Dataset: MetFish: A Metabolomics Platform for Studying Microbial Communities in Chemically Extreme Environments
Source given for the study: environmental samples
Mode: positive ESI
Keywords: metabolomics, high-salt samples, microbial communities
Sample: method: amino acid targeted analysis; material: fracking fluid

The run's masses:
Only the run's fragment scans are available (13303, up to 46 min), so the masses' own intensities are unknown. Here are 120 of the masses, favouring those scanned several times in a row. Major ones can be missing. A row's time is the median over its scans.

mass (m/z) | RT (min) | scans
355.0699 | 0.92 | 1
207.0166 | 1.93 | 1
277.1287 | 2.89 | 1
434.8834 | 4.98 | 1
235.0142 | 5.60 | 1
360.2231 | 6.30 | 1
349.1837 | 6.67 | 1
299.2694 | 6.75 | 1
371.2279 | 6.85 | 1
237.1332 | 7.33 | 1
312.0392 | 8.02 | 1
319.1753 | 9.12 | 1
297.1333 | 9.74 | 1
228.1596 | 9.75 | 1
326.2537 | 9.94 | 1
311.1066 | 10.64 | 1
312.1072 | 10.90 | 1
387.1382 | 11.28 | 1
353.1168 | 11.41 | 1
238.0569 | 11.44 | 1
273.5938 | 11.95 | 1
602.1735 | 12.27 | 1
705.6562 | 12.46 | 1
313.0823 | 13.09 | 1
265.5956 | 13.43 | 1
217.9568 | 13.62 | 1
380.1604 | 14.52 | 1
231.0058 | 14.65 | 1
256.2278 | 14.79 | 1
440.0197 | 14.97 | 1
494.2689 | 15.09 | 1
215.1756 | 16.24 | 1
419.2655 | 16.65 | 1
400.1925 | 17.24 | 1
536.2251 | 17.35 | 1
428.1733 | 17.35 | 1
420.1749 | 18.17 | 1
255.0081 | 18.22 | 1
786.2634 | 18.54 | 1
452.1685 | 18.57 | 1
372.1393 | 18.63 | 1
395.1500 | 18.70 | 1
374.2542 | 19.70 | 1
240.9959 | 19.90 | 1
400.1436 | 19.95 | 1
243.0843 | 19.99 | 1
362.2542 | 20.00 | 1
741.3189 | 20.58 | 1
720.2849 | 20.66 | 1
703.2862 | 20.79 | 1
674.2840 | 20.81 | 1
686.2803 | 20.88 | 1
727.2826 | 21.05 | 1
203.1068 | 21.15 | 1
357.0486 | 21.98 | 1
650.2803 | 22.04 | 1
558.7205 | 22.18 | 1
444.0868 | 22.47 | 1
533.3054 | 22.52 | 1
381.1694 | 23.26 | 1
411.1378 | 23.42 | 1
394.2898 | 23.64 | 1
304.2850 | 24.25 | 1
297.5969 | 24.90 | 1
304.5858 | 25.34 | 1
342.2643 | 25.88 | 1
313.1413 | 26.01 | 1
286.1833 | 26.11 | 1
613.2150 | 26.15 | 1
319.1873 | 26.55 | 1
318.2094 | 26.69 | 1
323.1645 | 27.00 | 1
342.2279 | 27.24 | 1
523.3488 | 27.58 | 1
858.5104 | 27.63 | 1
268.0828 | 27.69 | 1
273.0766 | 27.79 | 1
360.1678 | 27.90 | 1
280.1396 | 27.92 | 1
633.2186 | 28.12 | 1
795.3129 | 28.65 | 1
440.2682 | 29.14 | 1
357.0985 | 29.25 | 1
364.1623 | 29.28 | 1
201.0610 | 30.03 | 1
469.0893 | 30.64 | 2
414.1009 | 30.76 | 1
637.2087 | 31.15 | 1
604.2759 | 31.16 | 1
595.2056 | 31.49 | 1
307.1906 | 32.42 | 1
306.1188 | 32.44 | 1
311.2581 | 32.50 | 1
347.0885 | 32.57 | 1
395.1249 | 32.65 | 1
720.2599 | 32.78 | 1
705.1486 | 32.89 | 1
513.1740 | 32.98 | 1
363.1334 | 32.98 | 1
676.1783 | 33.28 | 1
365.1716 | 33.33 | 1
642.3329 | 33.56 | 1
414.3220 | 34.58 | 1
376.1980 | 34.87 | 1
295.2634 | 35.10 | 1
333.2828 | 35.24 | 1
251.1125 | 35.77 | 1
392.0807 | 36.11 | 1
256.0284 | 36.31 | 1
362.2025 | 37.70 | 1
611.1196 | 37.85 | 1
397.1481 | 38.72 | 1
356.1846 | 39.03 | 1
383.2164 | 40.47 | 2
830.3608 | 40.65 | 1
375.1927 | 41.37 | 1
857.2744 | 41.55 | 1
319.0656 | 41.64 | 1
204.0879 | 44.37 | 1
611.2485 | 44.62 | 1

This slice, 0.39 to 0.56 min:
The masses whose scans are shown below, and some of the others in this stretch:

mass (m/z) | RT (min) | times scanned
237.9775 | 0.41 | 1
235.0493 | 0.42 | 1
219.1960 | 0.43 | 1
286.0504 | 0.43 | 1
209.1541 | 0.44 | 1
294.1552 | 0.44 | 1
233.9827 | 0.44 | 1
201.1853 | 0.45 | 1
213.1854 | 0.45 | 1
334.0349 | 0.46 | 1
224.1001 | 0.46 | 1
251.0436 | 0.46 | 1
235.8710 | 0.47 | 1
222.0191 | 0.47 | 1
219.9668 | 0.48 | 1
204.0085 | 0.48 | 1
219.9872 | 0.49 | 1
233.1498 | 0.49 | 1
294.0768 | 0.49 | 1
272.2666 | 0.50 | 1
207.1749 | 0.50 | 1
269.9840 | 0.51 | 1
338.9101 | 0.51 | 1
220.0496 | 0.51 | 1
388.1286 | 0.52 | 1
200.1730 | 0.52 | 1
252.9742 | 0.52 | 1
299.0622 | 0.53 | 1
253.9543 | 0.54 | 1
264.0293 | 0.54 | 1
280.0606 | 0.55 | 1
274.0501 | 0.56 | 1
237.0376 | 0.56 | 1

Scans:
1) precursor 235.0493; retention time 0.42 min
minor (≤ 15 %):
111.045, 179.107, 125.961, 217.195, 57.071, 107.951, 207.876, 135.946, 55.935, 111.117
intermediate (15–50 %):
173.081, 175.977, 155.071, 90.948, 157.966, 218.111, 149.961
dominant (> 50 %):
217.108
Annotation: Losses from the precursor: C3H9N to 175.977. Small ions: 111.045 C6H7O2+, 57.071 C4H9+.

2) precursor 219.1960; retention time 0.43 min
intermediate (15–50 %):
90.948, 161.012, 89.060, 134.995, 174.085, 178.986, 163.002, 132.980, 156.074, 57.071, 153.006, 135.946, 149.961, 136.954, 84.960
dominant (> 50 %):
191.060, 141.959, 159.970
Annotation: Best ion formula, uncertain: C12H27O3+. Much of the strong signal is not assigned to this ion.

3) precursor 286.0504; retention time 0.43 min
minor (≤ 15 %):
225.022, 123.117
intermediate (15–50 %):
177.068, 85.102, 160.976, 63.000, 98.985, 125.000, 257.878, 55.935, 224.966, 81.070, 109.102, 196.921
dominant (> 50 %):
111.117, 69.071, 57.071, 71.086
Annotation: Small ions: 85.102 C6H13+, 81.070 C6H9+, 71.086 C5H11+, 69.071 C5H9+, 57.071 C4H9+.

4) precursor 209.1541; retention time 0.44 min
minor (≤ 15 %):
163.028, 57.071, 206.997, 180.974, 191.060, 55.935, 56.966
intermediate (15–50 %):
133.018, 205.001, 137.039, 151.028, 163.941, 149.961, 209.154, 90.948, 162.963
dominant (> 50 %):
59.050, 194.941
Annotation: Ion C13H21O2+, likely [M+H]+ of C13H20O2; structure open. Much of the strong signal is not assigned to this ion.

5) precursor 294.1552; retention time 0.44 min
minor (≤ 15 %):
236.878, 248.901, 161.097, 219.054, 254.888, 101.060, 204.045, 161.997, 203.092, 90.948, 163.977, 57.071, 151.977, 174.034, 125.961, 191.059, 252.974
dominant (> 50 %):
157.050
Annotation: Tentatively Triethyl citrate, CCOC(=O)CC(O)(CC(=O)OCC)C(=O)OCC (C12H20O7, [M+NH4]+).
Peak assignments:
  m/z 203.092 C9H15O5+ loss of C3H9NO2
  m/z 161.097 C11H13O+
  m/z 157.050 C7H9O4+
  m/z 101.060 C5H9O2+
  m/z 57.071 C4H9+
Chance of each structure for C12H20O7 [M+NH4]+:
  Triethyl citrate, CCOC(=O)CC(O)(CC(=O)OCC)C(=O)OCC 56%
  triethyl 1-hydroxypropane-1,2,3-tricarboxylate, CCOC(=O)CC(C(=O)OCC)C(O)C(=O)OCC 4%
  other 40%

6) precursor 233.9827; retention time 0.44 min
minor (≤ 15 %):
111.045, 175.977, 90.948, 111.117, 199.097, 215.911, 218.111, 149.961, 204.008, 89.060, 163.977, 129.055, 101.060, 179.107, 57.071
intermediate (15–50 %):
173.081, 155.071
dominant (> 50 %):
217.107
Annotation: No annotation.

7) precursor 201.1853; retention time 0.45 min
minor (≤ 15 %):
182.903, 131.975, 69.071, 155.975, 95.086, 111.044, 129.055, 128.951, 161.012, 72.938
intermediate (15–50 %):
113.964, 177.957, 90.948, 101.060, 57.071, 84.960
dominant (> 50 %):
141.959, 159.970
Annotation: Ion C12H25O2+, likely [M+H]+ of C12H24O2; structure open. Much of the strong signal is not assigned to this ion.

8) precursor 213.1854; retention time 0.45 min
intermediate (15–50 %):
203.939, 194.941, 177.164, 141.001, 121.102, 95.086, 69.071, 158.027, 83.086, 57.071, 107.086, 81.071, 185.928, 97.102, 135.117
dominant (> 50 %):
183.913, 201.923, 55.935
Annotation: Ion C13H25O2+, likely [M+H]+ of C13H24O2; structure open. Much of the strong signal is not assigned to this ion.

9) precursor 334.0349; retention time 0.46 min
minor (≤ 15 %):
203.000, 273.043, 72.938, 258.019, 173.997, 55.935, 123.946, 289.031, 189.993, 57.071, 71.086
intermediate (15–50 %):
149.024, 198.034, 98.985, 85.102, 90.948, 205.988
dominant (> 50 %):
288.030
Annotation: Reads as metal adduct ion.

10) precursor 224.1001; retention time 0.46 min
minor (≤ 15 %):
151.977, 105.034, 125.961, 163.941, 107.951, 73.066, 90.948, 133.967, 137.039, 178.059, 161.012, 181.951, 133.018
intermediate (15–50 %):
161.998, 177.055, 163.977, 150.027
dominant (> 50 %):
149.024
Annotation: Likely Diethyl phthalate, CCOC(=O)c1ccccc1C(=O)OCC (C12H14O4, [M+H]+). What was isolated is the M+1 isotope of that ion.

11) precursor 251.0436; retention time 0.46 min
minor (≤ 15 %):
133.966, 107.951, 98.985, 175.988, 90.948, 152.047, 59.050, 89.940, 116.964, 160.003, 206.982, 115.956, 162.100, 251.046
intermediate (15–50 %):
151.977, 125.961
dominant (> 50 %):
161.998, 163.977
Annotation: Reads as inorganic or metal-containing ion.

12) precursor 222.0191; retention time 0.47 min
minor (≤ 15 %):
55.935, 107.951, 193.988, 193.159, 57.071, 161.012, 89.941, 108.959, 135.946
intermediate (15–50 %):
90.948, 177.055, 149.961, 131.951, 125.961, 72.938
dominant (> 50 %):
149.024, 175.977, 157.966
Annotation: Likely iron adduct ion: FeC6H14O5+.

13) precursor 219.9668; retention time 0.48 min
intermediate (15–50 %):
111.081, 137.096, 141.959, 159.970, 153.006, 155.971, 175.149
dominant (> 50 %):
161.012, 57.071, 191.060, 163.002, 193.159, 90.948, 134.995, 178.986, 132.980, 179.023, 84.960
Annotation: Unassigned.

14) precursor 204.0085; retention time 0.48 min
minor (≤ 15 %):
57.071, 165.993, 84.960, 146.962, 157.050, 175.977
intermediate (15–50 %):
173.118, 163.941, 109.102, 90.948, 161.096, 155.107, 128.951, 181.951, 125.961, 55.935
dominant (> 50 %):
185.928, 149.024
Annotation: Likely iron adduct ion: FeC6H12O4+.

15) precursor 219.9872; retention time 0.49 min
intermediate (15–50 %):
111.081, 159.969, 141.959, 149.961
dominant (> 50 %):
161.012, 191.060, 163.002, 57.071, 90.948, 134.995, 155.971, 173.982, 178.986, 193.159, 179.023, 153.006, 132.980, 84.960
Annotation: Losses from the precursor: CH2O2 to 173.982, CH2O2 + H2O to 155.971.

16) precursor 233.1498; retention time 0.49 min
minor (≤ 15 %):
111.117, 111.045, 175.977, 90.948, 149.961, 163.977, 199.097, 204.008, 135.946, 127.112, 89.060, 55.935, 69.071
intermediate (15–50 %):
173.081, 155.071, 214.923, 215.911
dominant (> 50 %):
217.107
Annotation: Small ions: 127.112 C8H15O+, 111.117 C8H15+, 111.045 C6H7O2+, 89.060 C4H9O2+, 69.071 C5H9+.

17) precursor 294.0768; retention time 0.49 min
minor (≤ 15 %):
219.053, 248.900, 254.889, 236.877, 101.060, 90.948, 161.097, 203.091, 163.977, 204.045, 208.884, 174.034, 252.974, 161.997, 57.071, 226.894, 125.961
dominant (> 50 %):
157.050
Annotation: Formula candidates: C17H12NO4+ 0.36. Small ions: 101.060 C5H9O2+, 57.071 C4H9+.

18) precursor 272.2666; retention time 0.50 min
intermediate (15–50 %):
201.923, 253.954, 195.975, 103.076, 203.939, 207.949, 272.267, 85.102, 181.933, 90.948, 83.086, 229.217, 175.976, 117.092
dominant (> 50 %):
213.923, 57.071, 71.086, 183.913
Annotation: Best ion formula, uncertain: C17H35O2+. What was isolated is the M+1 isotope of that ion.

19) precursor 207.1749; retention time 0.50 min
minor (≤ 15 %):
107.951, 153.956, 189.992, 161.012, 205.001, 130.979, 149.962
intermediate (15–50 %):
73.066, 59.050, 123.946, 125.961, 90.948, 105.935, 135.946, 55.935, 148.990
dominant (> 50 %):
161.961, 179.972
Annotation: Ion C14H23O+, likely [M+H]+ of C14H22O; structure open. Much of the strong signal is not assigned to this ion.

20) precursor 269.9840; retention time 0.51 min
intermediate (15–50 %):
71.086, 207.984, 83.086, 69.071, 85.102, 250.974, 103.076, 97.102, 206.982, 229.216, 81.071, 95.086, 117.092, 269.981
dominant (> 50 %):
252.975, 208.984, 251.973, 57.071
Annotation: Losses from the precursor: H2O to 251.973. Small ions: 69.071 C5H9+, 57.071 C4H9+.

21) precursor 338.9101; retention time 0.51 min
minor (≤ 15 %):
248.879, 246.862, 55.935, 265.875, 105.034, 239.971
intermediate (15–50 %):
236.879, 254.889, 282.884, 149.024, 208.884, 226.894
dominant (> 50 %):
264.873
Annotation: Reads as inorganic or metal-containing ion.

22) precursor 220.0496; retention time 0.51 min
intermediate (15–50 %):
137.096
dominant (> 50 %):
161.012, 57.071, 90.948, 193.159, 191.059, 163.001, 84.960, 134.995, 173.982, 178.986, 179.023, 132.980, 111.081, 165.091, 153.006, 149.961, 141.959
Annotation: Likely calcium adduct ion: CaC7H13N2O2Na+.

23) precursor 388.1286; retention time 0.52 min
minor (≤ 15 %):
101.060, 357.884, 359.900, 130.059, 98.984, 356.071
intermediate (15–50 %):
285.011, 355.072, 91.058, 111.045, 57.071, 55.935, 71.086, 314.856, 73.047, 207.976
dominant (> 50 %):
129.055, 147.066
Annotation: Small ions: 129.055 C6H9O3+, 111.045 C6H7O2+, 101.060 C5H9O2+, 71.086 C5H11+, 57.071 C4H9+.

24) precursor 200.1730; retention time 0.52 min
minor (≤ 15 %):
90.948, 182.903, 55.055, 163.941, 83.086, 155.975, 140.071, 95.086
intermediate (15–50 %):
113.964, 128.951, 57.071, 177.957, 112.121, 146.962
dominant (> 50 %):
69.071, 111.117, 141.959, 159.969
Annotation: Unknown.

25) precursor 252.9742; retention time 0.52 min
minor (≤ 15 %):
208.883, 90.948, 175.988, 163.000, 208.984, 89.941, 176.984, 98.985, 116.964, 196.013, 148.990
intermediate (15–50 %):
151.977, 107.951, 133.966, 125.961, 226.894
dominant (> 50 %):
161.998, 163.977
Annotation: Reads as inorganic or metal-containing ion.

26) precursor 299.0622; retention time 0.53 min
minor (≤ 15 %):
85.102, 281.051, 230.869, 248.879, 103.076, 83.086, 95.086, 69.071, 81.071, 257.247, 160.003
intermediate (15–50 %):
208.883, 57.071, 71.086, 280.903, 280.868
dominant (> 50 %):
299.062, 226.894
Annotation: Small ions: 95.086 C7H11+, 85.102 C6H13+, 83.086 C6H11+, 81.071 C6H9+, 71.086 C5H11+, 69.071 C5H9+, 57.071 C4H9+.

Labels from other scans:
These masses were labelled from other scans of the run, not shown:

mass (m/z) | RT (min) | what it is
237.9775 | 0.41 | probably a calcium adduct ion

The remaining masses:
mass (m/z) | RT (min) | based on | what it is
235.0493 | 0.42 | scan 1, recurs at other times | no label (perhaps background, or a peak's tail)
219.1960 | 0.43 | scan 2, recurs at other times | tentatively C12H27O3+ (the spectrum may be mixed) (perhaps background, or a peak's tail)
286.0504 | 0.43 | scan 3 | no label
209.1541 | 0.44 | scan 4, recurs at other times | probably C13H20O2 [M+H]+ (the spectrum may be mixed) (perhaps background, or a peak's tail)
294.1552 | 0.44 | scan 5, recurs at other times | tentatively Triethyl citrate, C12H20O7 [M+NH4]+, usually a lab contaminant (perhaps background, or a peak's tail)
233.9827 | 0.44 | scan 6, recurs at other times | no label (perhaps background, or a peak's tail)
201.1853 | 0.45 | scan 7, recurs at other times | probably C12H24O2 [M+H]+ (the spectrum may be mixed) (perhaps background, or a peak's tail)
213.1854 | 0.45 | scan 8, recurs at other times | probably C13H24O2 [M+H]+ (the spectrum may be mixed) (perhaps background, or a peak's tail)
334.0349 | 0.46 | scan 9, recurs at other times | probably a metal adduct ion (perhaps background, or a peak's tail)
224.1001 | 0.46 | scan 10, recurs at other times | perhaps an isotope peak of C12H15O4+ (perhaps background, or a peak's tail)
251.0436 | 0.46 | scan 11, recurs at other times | probably an inorganic or metal-containing ion (perhaps background, or a peak's tail)
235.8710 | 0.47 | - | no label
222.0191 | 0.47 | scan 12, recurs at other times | probably an iron adduct ion (perhaps background, or a peak's tail)
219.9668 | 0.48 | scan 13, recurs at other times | no label (perhaps background, or a peak's tail)
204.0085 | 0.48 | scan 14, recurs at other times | probably an iron adduct ion (perhaps background, or a peak's tail)
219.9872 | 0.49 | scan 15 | no label
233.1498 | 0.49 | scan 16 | no label
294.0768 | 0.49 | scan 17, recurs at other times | no label (perhaps background, or a peak's tail)
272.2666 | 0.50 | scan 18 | perhaps an isotope peak of C17H35O2+
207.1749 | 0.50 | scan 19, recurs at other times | probably C14H22O [M+H]+ (the spectrum may be mixed) (perhaps background, or a peak's tail)
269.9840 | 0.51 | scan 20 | no label
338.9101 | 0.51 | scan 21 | probably an inorganic or metal-containing ion
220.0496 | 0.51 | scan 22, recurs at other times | probably a calcium adduct ion (perhaps background, or a peak's tail)
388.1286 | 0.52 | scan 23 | no label
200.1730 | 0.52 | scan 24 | no label
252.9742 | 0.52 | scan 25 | probably an inorganic or metal-containing ion
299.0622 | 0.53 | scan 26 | no label
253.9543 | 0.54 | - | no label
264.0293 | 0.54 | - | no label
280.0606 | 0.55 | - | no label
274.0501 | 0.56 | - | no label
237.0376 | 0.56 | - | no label